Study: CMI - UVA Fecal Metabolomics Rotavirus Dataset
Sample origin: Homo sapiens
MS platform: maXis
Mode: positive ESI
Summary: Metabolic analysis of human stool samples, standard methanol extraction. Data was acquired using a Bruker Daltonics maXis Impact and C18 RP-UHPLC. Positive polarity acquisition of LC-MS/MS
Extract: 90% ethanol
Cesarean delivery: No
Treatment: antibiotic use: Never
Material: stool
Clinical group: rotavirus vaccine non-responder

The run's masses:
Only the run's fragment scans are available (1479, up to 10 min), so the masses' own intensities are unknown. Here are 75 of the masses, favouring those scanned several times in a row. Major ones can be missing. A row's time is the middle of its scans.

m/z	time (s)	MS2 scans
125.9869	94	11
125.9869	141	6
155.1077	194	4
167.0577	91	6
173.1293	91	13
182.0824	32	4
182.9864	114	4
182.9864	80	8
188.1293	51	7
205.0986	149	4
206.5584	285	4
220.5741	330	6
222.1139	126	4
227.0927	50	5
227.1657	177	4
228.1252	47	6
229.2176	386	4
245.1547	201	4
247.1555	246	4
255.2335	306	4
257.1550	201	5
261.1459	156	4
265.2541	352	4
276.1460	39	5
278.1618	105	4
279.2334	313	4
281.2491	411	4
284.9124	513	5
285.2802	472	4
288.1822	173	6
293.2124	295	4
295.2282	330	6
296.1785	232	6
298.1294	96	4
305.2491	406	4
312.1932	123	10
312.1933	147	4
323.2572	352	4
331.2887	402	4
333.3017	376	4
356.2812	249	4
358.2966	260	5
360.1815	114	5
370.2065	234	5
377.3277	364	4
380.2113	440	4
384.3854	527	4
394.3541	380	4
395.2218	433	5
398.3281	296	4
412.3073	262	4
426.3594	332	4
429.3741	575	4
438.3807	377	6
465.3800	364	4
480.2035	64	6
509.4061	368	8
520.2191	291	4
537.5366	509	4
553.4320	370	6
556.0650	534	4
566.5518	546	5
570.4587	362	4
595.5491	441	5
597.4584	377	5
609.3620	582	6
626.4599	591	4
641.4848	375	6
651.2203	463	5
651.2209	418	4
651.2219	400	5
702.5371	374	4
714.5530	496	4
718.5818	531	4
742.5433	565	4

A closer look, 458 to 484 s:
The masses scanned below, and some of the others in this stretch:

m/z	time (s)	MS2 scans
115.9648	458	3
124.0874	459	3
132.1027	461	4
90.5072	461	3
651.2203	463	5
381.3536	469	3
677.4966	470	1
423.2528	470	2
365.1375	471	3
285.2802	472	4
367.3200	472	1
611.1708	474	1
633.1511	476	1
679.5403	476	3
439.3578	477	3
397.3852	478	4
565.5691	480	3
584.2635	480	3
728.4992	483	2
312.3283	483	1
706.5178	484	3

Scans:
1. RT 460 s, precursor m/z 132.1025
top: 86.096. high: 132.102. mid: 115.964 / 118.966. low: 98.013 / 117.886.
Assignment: C6H14NO2+; most likely C6H13NO2 as [M+H]+. No structure assigned.
Peak formulas, by exact mass:
  m/z 132.102 precursor
  m/z 86.096 C5H12N+ (loss of CH2O2)

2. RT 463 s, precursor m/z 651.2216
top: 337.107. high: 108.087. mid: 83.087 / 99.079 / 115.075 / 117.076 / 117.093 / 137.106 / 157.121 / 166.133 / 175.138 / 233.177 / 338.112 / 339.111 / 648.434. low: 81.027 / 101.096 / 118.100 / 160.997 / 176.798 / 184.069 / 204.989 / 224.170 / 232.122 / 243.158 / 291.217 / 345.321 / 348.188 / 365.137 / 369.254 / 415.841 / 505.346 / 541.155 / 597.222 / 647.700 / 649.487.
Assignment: Composition C36H36NaO10+; not identified further.
Peak formulas, by exact mass:
  m/z 337.107 C18H18NaO5+
  m/z 233.177 C12H25O4+
  m/z 115.075 C6H11O2+
  m/z 101.096 C6H13O+

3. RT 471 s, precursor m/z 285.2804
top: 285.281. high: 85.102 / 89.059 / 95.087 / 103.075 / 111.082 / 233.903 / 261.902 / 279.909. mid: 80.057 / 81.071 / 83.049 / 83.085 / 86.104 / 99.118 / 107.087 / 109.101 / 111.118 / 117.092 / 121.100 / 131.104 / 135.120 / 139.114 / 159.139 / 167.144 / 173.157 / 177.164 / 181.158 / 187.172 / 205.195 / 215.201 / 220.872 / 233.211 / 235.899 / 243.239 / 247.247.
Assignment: Composition C18H37O2+; not identified further.

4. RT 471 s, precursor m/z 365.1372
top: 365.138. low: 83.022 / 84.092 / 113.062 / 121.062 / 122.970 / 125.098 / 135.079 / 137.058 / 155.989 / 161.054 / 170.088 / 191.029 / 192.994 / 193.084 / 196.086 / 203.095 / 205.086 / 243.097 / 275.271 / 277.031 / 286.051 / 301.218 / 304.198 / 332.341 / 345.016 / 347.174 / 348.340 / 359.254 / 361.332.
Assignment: Ion formula probably C20H22NaO5+.

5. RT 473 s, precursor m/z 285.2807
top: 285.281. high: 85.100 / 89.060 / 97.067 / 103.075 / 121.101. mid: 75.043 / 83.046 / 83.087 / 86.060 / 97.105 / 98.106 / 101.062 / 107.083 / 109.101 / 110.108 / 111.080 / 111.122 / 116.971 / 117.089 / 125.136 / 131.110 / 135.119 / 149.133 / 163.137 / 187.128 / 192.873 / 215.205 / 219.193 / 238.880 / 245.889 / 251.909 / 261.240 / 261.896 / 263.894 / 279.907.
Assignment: Composition C18H37O2+; not identified further.

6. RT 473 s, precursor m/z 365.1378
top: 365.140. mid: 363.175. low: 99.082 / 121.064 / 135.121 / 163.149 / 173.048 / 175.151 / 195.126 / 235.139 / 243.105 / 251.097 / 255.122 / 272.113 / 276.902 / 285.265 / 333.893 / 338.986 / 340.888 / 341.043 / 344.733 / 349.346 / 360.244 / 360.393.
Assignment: Low-mass fragments fit 163.149 C12H19+, 99.082 C6H11O+. No formula scored well. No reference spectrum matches.

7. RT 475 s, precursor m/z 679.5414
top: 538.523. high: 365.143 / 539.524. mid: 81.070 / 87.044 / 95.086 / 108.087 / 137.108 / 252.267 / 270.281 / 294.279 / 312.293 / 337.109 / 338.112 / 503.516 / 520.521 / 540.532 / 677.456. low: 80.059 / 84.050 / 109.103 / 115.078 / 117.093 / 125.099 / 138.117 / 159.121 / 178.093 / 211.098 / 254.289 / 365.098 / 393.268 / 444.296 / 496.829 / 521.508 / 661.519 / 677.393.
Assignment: Tentatively the lipid PE-Cer 34:0;O3 (C36H75N2O7P, [M+H]+).
Peak formulas, by exact mass:
  m/z 538.523 C34H68NO3+ (loss of C2H8NO4P)
  m/z 521.508 C33H65N2O2+
  m/z 294.279 C19H36NO+
  m/z 270.281 C17H36NO+
  m/z 211.098 C11H15O4+
  m/z 137.108 C8H13N2+
  m/z 95.086 C7H11+
  m/z 87.044 C4H7O2+
  m/z 81.070 C6H9+

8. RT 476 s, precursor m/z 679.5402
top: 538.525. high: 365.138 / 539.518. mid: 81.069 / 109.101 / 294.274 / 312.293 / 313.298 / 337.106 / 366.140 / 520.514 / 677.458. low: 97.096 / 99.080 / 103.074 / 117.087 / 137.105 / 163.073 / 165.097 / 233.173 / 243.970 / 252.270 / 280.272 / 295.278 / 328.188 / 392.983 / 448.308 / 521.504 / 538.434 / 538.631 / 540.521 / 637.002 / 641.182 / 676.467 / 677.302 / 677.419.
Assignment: Tentatively the lipid PE-Cer 34:0;O3 (C36H75N2O7P, [M+H]+). A better scan would help confirm this.
Peak formulas, by exact mass:
  m/z 539.518 C33H67N2O3+ (loss of C3H9O4P)
  m/z 521.504 C33H65N2O2+
  m/z 520.514 C34H66NO2+
  m/z 252.270 C17H34N+
  m/z 109.101 C8H13+
  m/z 81.069 C6H9+

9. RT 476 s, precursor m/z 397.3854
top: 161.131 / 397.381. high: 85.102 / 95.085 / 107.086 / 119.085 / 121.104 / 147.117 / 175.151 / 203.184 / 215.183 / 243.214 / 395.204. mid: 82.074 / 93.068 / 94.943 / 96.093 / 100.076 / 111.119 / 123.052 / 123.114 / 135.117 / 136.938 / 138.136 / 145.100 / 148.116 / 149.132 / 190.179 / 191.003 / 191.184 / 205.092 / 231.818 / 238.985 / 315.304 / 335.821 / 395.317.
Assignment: Low-mass fragments fit 147.117 C11H15+, 135.117 C10H15+, 107.086 C8H11+, 100.076 C5H10NO+, 85.102 C6H13+. No formula scored well. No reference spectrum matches.

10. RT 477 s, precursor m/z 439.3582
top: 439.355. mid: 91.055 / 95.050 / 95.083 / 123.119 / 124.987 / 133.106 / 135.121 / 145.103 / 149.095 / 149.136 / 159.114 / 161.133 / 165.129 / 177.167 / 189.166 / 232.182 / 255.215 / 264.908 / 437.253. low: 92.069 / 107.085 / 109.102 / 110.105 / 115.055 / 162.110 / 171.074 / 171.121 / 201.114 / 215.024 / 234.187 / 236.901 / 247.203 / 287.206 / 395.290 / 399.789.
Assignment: Low-mass fragments fit 165.129 C11H17O+, 161.133 C12H17+, 115.055 C9H7+, 109.102 C8H13+, 95.050 C6H7O+, 91.055 C7H7+. No formula scored well. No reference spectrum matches.

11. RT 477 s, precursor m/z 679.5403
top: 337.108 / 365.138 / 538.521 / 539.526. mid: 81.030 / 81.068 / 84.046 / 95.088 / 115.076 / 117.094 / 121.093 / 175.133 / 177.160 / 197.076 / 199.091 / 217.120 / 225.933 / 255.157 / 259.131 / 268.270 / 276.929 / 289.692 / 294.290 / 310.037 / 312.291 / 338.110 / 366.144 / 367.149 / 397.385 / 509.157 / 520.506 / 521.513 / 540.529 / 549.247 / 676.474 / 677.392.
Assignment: Ion formula probably C36H76N2O7P+.

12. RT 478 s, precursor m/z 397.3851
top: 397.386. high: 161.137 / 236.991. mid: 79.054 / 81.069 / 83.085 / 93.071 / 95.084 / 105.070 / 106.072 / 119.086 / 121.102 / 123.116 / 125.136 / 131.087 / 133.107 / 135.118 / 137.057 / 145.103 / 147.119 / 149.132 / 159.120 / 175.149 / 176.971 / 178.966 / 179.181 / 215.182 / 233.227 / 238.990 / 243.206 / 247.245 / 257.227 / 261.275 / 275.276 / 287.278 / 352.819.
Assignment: Ion formula probably C29H49+.

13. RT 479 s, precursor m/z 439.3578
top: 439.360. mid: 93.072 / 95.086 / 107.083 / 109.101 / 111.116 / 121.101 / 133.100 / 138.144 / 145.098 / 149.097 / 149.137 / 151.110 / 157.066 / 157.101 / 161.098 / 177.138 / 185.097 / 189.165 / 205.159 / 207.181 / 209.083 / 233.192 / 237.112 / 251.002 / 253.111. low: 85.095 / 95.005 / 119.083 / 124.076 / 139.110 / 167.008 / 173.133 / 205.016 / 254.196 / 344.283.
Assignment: Ion formula probably C30H47O2+. A better scan would help confirm this.

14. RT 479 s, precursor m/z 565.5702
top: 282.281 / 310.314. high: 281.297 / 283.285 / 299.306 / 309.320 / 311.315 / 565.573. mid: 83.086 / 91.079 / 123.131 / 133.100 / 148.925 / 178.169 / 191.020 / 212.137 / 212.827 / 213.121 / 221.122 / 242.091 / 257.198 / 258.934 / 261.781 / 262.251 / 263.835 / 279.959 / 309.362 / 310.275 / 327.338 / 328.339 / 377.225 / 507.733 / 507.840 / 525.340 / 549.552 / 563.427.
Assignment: [M+H]+ of C36H72N2O2; probably N-[2-(hexadecanoylamino)ethyl]octadecanamide, CCCCCCCCCCCCCCCCCC(=O)NCCNC(=O)CCCCCCCCCCCCCCC or a near isomer.
Peak formulas, by exact mass:
  m/z 565.573 precursor
  m/z 327.338 C20H43N2O+
  m/z 310.314 C20H40NO+
  m/z 310.275 C19H36NO2+
  m/z 299.306 C18H39N2O+
  m/z 282.281 C18H36NO+
  m/z 281.297 C18H37N2+
  m/z 83.086 C6H11+

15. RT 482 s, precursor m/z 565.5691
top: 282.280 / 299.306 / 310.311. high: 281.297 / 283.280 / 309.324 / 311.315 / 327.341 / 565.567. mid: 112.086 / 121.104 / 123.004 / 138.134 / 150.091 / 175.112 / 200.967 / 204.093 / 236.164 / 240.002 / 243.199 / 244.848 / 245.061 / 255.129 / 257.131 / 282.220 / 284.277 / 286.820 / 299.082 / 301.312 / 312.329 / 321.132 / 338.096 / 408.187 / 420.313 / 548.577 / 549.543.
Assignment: [M+H]+ of C36H72N2O2; a weak lead is N-[2-(hexadecanoylamino)ethyl]octadecanamide, CCCCCCCCCCCCCCCCCC(=O)NCCNC(=O)CCCCCCCCCCCCCCC or something close to it.
Peak formulas, by exact mass:
  m/z 565.567 precursor
  m/z 312.329 C20H42NO+
  m/z 310.311 C20H40NO+
  m/z 299.306 C18H39N2O+
  m/z 282.280 C18H36NO+
  m/z 281.297 C18H37N2+
  m/z 175.112 C12H15O+
  m/z 150.091 C9H12NO+

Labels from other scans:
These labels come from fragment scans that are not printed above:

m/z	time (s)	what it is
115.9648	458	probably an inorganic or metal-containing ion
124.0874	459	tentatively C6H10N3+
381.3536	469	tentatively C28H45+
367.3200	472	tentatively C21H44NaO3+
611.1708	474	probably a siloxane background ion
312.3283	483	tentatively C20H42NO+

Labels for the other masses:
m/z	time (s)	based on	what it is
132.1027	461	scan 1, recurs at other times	probably C6H13NO2 [M+H]+ (perhaps background, or a peak's tail)
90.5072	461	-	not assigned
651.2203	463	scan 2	C36H36NaO10+
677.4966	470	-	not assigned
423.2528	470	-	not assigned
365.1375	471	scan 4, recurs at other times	tentatively C20H22NaO5+ (perhaps background, or a peak's tail)
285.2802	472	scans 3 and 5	probably C18H37O2+
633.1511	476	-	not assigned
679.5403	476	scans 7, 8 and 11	tentatively PE-Cer 34:0;O3, C36H75N2O7P [M+H]+
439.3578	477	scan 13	tentatively C30H47O2+
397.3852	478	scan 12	tentatively C29H49+
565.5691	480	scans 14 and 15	likely N-[2-(hexadecanoylamino)ethyl]octadecanamide or an isomer, C36H72N2O2 [M+H]+, usually a lab contaminant
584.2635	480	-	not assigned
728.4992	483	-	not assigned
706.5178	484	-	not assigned